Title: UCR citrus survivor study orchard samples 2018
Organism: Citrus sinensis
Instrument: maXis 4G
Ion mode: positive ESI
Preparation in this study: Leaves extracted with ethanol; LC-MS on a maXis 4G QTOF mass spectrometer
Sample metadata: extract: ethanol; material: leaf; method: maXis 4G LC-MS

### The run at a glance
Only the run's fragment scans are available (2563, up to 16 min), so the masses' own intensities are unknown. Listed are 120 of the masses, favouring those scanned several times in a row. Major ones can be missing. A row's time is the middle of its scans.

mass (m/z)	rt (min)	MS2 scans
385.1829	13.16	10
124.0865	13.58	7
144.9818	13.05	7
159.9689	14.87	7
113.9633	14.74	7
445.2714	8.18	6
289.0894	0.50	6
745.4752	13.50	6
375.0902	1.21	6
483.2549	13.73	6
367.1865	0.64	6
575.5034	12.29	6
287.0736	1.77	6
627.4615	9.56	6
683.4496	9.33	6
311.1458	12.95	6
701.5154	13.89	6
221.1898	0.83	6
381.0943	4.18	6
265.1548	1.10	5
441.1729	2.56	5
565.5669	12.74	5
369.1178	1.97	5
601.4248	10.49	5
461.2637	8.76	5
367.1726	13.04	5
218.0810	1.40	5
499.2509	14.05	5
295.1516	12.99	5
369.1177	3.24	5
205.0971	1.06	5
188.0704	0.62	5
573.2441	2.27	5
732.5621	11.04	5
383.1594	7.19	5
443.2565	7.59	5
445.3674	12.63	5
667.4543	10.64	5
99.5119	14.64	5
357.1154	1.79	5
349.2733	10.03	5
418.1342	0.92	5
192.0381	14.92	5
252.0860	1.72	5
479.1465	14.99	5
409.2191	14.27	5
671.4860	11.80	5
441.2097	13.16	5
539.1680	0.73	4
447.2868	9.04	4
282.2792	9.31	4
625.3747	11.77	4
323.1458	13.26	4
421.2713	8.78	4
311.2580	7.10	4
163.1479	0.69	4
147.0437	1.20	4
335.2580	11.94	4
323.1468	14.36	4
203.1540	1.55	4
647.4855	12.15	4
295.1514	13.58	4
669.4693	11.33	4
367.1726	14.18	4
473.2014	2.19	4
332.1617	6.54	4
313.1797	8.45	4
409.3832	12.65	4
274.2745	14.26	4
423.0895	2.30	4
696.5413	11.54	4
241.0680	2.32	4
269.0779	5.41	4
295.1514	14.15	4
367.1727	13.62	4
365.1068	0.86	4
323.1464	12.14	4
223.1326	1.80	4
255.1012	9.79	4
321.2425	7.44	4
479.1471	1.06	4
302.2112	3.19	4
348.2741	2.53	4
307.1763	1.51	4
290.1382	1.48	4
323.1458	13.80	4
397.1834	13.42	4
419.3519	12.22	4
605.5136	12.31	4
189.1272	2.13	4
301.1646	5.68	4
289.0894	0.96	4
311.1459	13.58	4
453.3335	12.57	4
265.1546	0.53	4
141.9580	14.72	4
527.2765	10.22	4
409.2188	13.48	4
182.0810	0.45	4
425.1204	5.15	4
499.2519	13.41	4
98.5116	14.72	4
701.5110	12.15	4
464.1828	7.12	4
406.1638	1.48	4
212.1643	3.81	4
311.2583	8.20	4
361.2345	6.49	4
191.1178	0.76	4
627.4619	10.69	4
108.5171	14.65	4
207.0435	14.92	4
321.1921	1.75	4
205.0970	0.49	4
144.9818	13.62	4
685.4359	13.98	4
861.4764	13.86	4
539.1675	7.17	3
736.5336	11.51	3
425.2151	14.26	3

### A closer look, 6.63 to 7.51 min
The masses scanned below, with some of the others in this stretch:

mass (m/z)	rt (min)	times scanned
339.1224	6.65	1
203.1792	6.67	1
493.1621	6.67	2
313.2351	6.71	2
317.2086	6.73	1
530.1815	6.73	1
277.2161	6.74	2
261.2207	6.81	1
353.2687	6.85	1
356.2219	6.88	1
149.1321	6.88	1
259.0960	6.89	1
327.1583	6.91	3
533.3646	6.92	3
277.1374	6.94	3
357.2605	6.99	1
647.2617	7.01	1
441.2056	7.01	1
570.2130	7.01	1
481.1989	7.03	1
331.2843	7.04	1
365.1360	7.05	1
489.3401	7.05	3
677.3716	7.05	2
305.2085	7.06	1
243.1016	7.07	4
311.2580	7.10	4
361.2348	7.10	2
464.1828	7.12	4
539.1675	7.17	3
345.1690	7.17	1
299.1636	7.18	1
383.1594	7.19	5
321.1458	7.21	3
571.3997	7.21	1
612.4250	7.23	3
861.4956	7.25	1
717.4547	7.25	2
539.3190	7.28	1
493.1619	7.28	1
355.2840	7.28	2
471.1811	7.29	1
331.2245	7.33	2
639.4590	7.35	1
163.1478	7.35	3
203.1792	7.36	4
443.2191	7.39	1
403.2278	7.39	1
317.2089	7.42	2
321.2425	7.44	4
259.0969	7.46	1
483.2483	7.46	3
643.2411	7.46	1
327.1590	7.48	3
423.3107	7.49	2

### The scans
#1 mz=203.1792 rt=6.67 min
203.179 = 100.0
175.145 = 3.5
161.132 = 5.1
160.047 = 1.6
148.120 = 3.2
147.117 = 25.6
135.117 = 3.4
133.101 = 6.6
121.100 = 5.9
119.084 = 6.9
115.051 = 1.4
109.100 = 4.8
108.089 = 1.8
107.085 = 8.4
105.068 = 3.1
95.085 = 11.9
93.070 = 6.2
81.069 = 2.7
The ion is C15H23+.
Assigned peaks: 81.069 = C6H9+ | 93.070 = C7H9+ | 95.085 = C7H11+ | 107.085 = C8H11+ (C7H12 lost) | 119.084 = C9H11+ (C6H12 lost) | 121.100 = C9H13+ (C6H10 lost) | 133.101 = C10H13+ (C5H10 lost) | 135.117 = C10H15+ (C5H8 lost) | 147.117 = C11H15+ (C4H8 lost) | 161.132 = C12H17+ (C3H6 lost) | 203.179 = C15H23+ (precursor)

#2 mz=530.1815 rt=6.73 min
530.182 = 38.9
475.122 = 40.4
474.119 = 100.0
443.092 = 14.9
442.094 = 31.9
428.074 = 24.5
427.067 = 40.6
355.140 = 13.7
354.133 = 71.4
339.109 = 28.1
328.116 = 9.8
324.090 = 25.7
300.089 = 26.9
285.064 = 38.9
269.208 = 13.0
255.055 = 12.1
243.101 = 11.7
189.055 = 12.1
Tentatively COc1cc2oc(=O)ccc2cc1C(C=C(C)C)c1c(OC)cc2[nH]c3c(OC)c(O)ccc3c(=O)c2c1O or a related isomer (C30H27NO8, [M+H]+).
Assigned peaks: 189.055 = C11H9O3+ | 243.101 = C15H15O3+ | 328.116 = C18H18NO5+ | 339.109 = C19H17NO5+• | 354.133 = C20H20NO5+ | 355.140 = C20H21NO5+• | 427.067 = C24H13NO7+• | 428.074 = C24H14NO7+ | 474.119 = C26H20NO8+ (C4H8 lost) | 530.182 = C30H28NO8+ (precursor)

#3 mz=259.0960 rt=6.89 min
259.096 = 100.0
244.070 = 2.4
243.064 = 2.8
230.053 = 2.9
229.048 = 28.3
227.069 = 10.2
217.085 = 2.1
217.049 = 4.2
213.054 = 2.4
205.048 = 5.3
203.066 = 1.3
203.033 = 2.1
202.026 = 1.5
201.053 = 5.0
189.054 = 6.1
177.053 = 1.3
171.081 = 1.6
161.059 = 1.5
The ion is C15H15O4+. Likely class: Coumarins and derivatives.
Assigned peaks: 161.059 = C10H9O2+ (C5H6O2 lost) | 177.053 = C10H9O3+ (C5H6O lost) | 189.054 = C11H9O3+ (C4H6O lost) | 201.053 = C12H9O3+ (C3H6O lost) | 203.033 = C11H7O4+ (C4H8 lost) | 205.048 = C11H9O4+ (C4H6 lost) | 213.054 = C13H9O3+ (C2H6O lost) | 217.049 = C12H9O4+ (C3H6 lost) | 217.085 = C13H13O3+ (C2H2O lost) | 227.069 = C14H11O3+ (CH4O lost) | 229.048 = C13H9O4+ (C2H6 lost) | 243.064 = C14H11O4+ (CH4 lost) | 259.096 = C15H15O4+ (precursor)

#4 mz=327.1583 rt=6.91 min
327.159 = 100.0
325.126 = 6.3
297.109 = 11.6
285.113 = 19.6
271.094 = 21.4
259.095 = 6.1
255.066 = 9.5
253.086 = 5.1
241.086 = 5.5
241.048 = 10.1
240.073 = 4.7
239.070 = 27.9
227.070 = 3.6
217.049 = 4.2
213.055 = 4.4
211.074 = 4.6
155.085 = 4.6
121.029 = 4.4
C20H23O4+; most likely C20H22O4 as [M+H]+. No structure assigned.
Assigned peaks: 121.029 = C7H5O2+ | 155.085 = C12H11+ | 211.074 = C14H11O2+ | 217.049 = C12H9O4+ | 227.070 = C14H11O3+ | 239.070 = C15H11O3+ (C5H12O lost) | 241.048 = C14H9O4+ (C6H14 lost) | 241.086 = C15H13O3+ (C5H10O lost) | 253.086 = C16H13O3+ (C4H10O lost) | 259.095 = C15H15O4+ (C5H8 lost) | 271.094 = C16H15O4+ (C4H8 lost) | 327.159 = C20H23O4+ (precursor)
Chance of each structure for C20H22O4 [M+H]+: Dentatin, C=CC(C)(C)c1c2c(c(OC)c3ccc(=O)oc13)C=CC(C)(C)O2 0.29 | C=CC(C)(C)c1c(OC)c2c(c3ccc(=O)oc13)OC(C)(C)C=C2 0.17 | other 0.54

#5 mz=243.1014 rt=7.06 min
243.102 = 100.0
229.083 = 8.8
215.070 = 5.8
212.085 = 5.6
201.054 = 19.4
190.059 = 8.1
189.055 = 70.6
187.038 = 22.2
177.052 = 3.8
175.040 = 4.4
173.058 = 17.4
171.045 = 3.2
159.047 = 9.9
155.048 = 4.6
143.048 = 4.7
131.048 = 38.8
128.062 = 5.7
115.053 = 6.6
The ion is C15H15O3+.
Assigned peaks: 115.053 = C9H7+ | 131.048 = C9H7O+ | 143.048 = C10H7O+ | 155.048 = C11H7O+ (C4H8O2 lost) | 173.058 = C11H9O2+ (C4H6O lost) | 187.038 = C11H7O3+ (C4H8 lost) | 189.055 = C11H9O3+ (C4H6 lost) | 201.054 = C12H9O3+ (C3H6 lost) | 215.070 = C13H11O3+ (C2H4 lost) | 243.102 = C15H15O3+ (precursor)

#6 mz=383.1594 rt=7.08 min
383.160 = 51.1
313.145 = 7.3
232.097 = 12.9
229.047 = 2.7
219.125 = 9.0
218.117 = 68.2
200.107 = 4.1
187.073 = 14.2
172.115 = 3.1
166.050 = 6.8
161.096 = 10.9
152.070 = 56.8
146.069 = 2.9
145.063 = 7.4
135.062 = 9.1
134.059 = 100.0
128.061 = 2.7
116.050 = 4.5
C21H23N2O5+; most likely C21H22N2O5 as [M+H]+. No structure assigned.
Assigned peaks: 116.050 = C8H6N+ | 134.059 = C8H8NO+ | 152.070 = C8H10NO2+ | 161.096 = C11H13O+ | 200.107 = C13H14NO+ | 218.117 = C13H16NO2+ | 232.097 = C13H14NO3+ | 383.160 = C21H23N2O5+ (precursor)

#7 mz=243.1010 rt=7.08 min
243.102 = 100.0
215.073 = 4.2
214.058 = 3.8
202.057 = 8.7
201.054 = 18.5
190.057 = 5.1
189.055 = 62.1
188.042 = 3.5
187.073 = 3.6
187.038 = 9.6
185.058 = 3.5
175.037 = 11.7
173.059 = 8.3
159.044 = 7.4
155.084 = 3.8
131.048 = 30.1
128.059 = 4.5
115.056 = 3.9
The ion is C15H15O3+.
Assigned peaks: 131.048 = C9H7O+ | 159.044 = C10H7O2+ (C5H8O lost) | 173.059 = C11H9O2+ (C4H6O lost) | 175.037 = C10H7O3+ (C5H8 lost) | 187.038 = C11H7O3+ (C4H8 lost) | 189.055 = C11H9O3+ (C4H6 lost) | 201.054 = C12H9O3+ (C3H6 lost) | 243.102 = C15H15O3+ (precursor)

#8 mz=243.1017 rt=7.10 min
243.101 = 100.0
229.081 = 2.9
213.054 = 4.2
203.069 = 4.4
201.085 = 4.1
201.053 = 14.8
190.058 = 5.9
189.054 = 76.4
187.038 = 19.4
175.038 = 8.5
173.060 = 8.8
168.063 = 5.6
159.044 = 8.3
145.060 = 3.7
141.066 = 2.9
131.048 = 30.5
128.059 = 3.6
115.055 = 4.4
The ion is C15H15O3+.
Assigned peaks: 115.055 = C9H7+ | 159.044 = C10H7O2+ (C5H8O lost) | 173.060 = C11H9O2+ (C4H6O lost) | 175.038 = C10H7O3+ (C5H8 lost) | 187.038 = C11H7O3+ (C4H8 lost) | 189.054 = C11H9O3+ (C4H6 lost) | 201.053 = C12H9O3+ (C3H6 lost) | 203.069 = C12H11O3+ (C3H4 lost) | 213.054 = C13H9O3+ (C2H6 lost) | 243.101 = C15H15O3+ (precursor)

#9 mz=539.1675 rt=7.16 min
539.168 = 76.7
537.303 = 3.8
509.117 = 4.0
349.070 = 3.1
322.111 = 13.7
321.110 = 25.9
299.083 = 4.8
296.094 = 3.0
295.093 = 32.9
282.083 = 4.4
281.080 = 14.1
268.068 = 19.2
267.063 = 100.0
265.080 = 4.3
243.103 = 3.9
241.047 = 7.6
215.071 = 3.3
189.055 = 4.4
C30H28NaO8+; most likely C30H28O8 as [M+Na]+. No structure assigned.
Assigned peaks: 241.047 = C12H10NaO4+ | 267.063 = C14H12NaO4+ | 281.080 = C17H13O4+ | 295.093 = C16H16NaO4+ | 509.117 = C28H22NaO8+ (C2H6 lost) | 539.168 = C30H28NaO8+ (precursor)

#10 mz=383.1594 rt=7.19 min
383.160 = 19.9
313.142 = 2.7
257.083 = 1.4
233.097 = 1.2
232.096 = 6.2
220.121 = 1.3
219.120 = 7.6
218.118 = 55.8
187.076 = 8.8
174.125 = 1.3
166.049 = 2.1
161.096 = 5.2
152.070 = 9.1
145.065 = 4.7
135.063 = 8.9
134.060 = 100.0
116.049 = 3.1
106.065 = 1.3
C21H23N2O5+; most likely C21H22N2O5 as [M+H]+. No structure assigned.
Assigned peaks: 134.060 = C8H8NO+ | 145.065 = C10H9O+ | 152.070 = C8H10NO2+ | 161.096 = C11H13O+ | 218.118 = C13H16NO2+ | 232.096 = C13H14NO3+ | 383.160 = C21H23N2O5+ (precursor)

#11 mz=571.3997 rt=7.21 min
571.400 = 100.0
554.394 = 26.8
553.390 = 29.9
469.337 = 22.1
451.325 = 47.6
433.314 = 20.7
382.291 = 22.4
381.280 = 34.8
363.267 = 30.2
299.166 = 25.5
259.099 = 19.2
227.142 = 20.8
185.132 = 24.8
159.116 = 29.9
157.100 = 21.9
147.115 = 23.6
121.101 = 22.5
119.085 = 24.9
Ion formula probably C35H55O6+.

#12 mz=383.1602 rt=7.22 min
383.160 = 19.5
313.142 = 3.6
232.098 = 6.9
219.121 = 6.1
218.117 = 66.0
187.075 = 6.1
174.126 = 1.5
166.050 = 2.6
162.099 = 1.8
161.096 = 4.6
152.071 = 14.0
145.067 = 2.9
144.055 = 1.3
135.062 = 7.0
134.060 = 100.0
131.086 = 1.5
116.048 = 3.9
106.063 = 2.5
C21H23N2O5+; most likely C21H22N2O5 as [M+H]+. No structure assigned.
Assigned peaks: 134.060 = C8H8NO+ | 152.071 = C8H10NO2+ | 161.096 = C11H13O+ | 187.075 = C12H11O2+ | 218.117 = C13H16NO2+ | 383.160 = C21H23N2O5+ (precursor)

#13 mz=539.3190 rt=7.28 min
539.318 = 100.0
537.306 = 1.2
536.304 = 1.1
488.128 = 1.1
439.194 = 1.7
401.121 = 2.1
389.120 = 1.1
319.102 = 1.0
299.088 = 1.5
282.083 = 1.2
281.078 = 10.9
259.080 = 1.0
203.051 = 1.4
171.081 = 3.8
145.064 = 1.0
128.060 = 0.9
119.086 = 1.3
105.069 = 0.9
Ion formula probably C27H48NaO9+.
Assigned peaks: 105.069 = C8H9+ | 119.086 = C9H11+ | 145.064 = C10H9O+ | 203.051 = C6H12NaO6+ | 259.080 = C11H15O7+ | 319.102 = C13H19O9+ | 439.194 = C20H32NaO9+ | 539.318 = C27H48NaO9+ (precursor)

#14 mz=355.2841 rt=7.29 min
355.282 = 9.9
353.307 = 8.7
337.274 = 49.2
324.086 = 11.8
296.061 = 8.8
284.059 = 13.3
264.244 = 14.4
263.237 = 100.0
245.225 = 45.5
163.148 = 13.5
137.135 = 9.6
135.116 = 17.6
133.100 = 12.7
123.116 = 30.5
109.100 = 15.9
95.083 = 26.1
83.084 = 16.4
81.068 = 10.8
Lipid MG 18:2 (C21H38O4, [M+H]+); chains and positions are not fixed.
Assigned peaks: 109.100 = C8H13+ | 123.116 = C9H15+ | 133.100 = C10H13+ | 135.116 = C10H15+ | 163.148 = C12H19+ | 245.225 = C18H29+ | 263.237 = C18H31O+ (C3H8O3 lost) | 337.274 = C21H37O3+ (H2O lost) | 355.282 = C21H39O4+ (precursor)

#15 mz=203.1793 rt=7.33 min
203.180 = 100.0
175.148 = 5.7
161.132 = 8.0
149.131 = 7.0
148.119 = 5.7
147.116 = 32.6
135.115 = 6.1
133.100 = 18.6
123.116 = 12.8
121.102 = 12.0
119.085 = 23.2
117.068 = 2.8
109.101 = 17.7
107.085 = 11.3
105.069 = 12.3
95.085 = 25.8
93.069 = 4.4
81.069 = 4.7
The ion is C15H23+.
Assigned peaks: 81.069 = C6H9+ | 93.069 = C7H9+ | 95.085 = C7H11+ | 105.069 = C8H9+ (C7H14 lost) | 107.085 = C8H11+ (C7H12 lost) | 109.101 = C8H13+ (C7H10 lost) | 117.068 = C9H9+ (C6H14 lost) | 119.085 = C9H11+ (C6H12 lost) | 123.116 = C9H15+ (C6H8 lost) | 133.100 = C10H13+ (C5H10 lost) | 147.116 = C11H15+ (C4H8 lost) | 161.132 = C12H17+ (C3H6 lost) | 175.148 = C13H19+ (C2H4 lost) | 203.180 = C15H23+ (precursor)

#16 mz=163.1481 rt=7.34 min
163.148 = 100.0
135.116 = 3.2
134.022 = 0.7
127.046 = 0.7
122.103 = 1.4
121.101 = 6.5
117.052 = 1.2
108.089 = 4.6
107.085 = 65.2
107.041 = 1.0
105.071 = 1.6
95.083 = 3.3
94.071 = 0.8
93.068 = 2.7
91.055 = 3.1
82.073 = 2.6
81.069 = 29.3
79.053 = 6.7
The ion is C12H19+.
Assigned peaks: 79.053 = C6H7+ (C6H12 lost) | 81.069 = C6H9+ (C6H10 lost) | 91.055 = C7H7+ (C5H12 lost) | 107.085 = C8H11+ (C4H8 lost) | 121.101 = C9H13+ (C3H6 lost) | 135.116 = C10H15+ (C2H4 lost) | 163.148 = C12H19+ (precursor)

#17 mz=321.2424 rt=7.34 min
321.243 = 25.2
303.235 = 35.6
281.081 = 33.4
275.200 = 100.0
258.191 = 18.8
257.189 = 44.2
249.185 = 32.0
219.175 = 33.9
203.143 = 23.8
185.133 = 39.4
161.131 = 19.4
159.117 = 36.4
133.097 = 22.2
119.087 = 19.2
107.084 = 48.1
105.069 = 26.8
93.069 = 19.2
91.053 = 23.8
The ion is C20H33O3+.
Assigned peaks: 91.053 = C7H7+ | 93.069 = C7H9+ | 105.069 = C8H9+ | 107.084 = C8H11+ | 159.117 = C12H15+ | 161.131 = C12H17+ | 203.143 = C14H19O+ | 249.185 = C16H25O2+ (C4H8O lost) | 257.189 = C18H25O+ | 275.200 = C18H27O2+ (C2H6O lost) | 321.243 = C20H33O3+ (precursor)

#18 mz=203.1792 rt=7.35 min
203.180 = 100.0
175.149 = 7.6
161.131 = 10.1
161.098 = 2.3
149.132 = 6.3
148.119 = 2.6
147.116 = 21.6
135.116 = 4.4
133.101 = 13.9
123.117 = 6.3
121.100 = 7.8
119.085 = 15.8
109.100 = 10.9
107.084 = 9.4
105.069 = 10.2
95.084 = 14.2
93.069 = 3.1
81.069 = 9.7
The ion is C15H23+.
Assigned peaks: 81.069 = C6H9+ | 93.069 = C7H9+ | 95.084 = C7H11+ | 105.069 = C8H9+ (C7H14 lost) | 107.084 = C8H11+ (C7H12 lost) | 109.100 = C8H13+ (C7H10 lost) | 119.085 = C9H11+ (C6H12 lost) | 121.100 = C9H13+ (C6H10 lost) | 123.117 = C9H15+ (C6H8 lost) | 133.101 = C10H13+ (C5H10 lost) | 135.116 = C10H15+ (C5H8 lost) | 147.116 = C11H15+ (C4H8 lost) | 149.132 = C11H17+ (C4H6 lost) | 161.131 = C12H17+ (C3H6 lost) | 203.180 = C15H23+ (precursor)

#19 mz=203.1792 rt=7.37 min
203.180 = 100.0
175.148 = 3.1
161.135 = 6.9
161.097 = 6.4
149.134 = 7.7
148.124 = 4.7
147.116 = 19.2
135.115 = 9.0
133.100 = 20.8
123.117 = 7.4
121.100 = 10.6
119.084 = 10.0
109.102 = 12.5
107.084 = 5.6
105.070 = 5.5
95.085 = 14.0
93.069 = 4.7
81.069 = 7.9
The ion is C15H23+. Possibly formed in the source.
Assigned peaks: 81.069 = C6H9+ | 93.069 = C7H9+ | 95.085 = C7H11+ | 105.070 = C8H9+ (C7H14 lost) | 107.084 = C8H11+ (C7H12 lost) | 119.084 = C9H11+ (C6H12 lost) | 121.100 = C9H13+ (C6H10 lost) | 123.117 = C9H15+ (C6H8 lost) | 133.100 = C10H13+ (C5H10 lost) | 135.115 = C10H15+ (C5H8 lost) | 147.116 = C11H15+ (C4H8 lost) | 148.124 = C11H16+• | 175.148 = C13H19+ (C2H4 lost) | 203.180 = C15H23+ (precursor)

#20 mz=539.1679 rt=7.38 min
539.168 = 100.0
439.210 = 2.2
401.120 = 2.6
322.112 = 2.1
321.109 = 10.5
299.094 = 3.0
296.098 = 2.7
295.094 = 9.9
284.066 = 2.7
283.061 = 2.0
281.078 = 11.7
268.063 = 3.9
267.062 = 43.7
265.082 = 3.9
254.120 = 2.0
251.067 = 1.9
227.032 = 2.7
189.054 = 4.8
C30H28NaO8+; most likely C30H28O8 as [M+Na]+. No structure assigned.
Assigned peaks: 189.054 = C11H9O3+ | 227.032 = C13H7O4+ | 251.067 = C14H12NaO3+ | 265.082 = C15H14NaO3+ | 267.062 = C14H12NaO4+ | 281.078 = C15H14NaO4+ | 321.109 = C18H18NaO4+ | 539.168 = C30H28NaO8+ (precursor)

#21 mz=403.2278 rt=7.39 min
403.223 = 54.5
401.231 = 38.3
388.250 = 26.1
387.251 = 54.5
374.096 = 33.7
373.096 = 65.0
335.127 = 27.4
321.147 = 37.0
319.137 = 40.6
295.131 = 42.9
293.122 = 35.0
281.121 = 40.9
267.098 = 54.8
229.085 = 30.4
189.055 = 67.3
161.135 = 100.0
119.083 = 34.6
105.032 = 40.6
Formula: undetermined. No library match.

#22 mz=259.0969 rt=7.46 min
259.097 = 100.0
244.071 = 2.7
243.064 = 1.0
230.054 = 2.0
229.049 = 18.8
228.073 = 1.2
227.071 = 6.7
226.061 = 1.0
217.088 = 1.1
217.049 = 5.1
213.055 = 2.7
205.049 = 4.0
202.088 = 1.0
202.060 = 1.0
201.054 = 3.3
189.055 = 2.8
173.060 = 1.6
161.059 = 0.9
C15H15O4+; most likely C15H14O4 as [M+H]+. No structure assigned. Likely class: Coumarins and derivatives.
Assigned peaks: 161.059 = C10H9O2+ (C5H6O2 lost) | 173.060 = C11H9O2+ (C4H6O2 lost) | 189.055 = C11H9O3+ (C4H6O lost) | 201.054 = C12H9O3+ (C3H6O lost) | 205.049 = C11H9O4+ (C4H6 lost) | 217.049 = C12H9O4+ (C3H6 lost) | 229.049 = C13H9O4+ (C2H6 lost) | 243.064 = C14H11O4+ (CH4 lost) | 244.071 = C14H12O4+• | 259.097 = C15H15O4+ (precursor)
Chance of each structure for C15H14O4 [M+H]+: Xanthoxyletin, COc1c2c(cc3oc(=O)ccc13)OC(C)(C)C=C2 0.24 | 5-Methoxyseselin, COc1cc2c(c3oc(=O)ccc13)C=CC(C)(C)O2 0.07 | other 0.69

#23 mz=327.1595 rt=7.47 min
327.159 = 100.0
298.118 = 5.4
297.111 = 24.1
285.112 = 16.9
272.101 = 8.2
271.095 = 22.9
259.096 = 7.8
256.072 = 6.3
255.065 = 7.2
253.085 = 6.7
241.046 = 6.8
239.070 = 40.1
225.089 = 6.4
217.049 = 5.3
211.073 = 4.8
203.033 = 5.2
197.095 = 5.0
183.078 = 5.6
C20H23O4+; most likely C20H22O4 as [M+H]+. No structure assigned.
Assigned peaks: 197.095 = C14H13O+ | 203.033 = C11H7O4+ | 217.049 = C12H9O4+ | 225.089 = C15H13O2+ | 239.070 = C15H11O3+ (C5H12O lost) | 253.085 = C16H13O3+ (C4H10O lost) | 255.065 = C15H11O4+ (C5H12 lost) | 256.072 = C15H12O4+• | 259.096 = C15H15O4+ (C5H8 lost) | 271.095 = C16H15O4+ (C4H8 lost) | 285.112 = C17H17O4+ (C3H6 lost) | 297.111 = C18H17O4+ (C2H6 lost) | 298.118 = C18H18O4+• | 327.159 = C20H23O4+ (precursor)
Chance of each structure for C20H22O4 [M+H]+: Dentatin, C=CC(C)(C)c1c2c(c(OC)c3ccc(=O)oc13)C=CC(C)(C)O2 0.29 | C=CC(C)(C)c1c(OC)c2c(c3ccc(=O)oc13)OC(C)(C)C=C2 0.17 | other 0.54

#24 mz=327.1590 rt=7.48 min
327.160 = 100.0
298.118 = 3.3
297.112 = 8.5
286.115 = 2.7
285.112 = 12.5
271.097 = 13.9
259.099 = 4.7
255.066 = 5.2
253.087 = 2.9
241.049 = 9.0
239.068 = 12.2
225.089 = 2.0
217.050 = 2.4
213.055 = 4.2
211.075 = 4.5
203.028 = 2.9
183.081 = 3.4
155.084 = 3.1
C20H23O4+; most likely C20H22O4 as [M+H]+. No structure assigned.
Assigned peaks: 155.084 = C12H11+ | 183.081 = C13H11O+ | 211.075 = C14H11O2+ | 213.055 = C13H9O3+ | 225.089 = C15H13O2+ | 241.049 = C14H9O4+ (C6H14 lost) | 271.097 = C16H15O4+ (C4H8 lost) | 285.112 = C17H17O4+ (C3H6 lost) | 297.112 = C18H17O4+ (C2H6 lost) | 327.160 = C20H23O4+ (precursor)
Chance of each structure for C20H22O4 [M+H]+: Dentatin, C=CC(C)(C)c1c2c(c(OC)c3ccc(=O)oc13)C=CC(C)(C)O2 0.29 | C=CC(C)(C)c1c(OC)c2c(c3ccc(=O)oc13)OC(C)(C)C=C2 0.17 | other 0.54

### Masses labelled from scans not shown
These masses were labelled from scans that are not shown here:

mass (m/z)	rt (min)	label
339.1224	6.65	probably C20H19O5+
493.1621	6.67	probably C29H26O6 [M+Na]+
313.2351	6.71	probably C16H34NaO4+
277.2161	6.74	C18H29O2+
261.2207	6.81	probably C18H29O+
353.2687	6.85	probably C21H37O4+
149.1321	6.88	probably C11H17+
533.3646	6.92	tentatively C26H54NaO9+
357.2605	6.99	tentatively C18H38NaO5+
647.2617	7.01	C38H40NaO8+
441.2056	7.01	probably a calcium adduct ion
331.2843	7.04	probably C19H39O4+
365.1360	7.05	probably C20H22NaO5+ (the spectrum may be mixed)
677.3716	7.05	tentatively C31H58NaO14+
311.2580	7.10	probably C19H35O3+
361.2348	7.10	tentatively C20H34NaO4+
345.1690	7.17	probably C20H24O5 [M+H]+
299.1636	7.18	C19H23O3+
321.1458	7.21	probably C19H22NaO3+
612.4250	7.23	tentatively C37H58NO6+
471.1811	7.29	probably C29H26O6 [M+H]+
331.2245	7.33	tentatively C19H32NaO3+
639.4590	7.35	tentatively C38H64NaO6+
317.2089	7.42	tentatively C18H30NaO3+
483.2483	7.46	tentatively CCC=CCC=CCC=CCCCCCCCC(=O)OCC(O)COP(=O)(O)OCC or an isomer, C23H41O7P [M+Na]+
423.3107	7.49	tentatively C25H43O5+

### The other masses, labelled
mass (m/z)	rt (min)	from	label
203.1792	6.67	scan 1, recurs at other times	C15H23+ (perhaps background, or a peak's tail)
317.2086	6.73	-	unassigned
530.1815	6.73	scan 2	tentatively COc1cc2oc(=O)ccc2cc1C(C=C(C)C)c1c(OC)cc2[nH]c3c(OC)c(O)ccc3c(=O)c2c1O or an isomer, C30H27NO8 [M+H]+
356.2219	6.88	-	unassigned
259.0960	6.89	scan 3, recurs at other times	C15H15O4+ (perhaps background, or a peak's tail)
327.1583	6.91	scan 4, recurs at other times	probably C20H22O4 [M+H]+ (perhaps background, or a peak's tail)
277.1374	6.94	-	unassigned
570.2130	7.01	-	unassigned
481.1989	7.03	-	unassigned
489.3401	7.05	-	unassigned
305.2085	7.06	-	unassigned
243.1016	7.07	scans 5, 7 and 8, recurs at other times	C15H15O3+ (perhaps background, or a peak's tail)
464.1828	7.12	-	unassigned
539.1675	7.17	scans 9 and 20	probably C30H28O8 [M+Na]+
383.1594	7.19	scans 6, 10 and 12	probably C21H22N2O5 [M+H]+
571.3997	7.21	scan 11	tentatively C35H55O6+
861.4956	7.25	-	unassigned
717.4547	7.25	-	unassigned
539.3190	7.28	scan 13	tentatively C27H48NaO9+
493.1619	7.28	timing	probably [M+Na]+ of the molecule that gives 471.1811 (C29H26O6)
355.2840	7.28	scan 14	MG 18:2, C21H38O4 [M+H]+
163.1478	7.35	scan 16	C12H19+
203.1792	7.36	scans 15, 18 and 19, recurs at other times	C15H23+ (perhaps background, or a peak's tail)
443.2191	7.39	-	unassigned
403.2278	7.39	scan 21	unassigned
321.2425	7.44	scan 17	C20H33O3+
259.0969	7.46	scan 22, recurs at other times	probably C15H14O4 [M+H]+ (perhaps background, or a peak's tail)
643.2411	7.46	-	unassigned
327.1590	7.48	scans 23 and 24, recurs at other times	probably C20H22O4 [M+H]+ (perhaps background, or a peak's tail)

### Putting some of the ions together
- At 7.29 min, 2 masses probably come from one molecule, C29H26O6: 471.1811 [M+H]+ and 493.1619 [M+Na]+.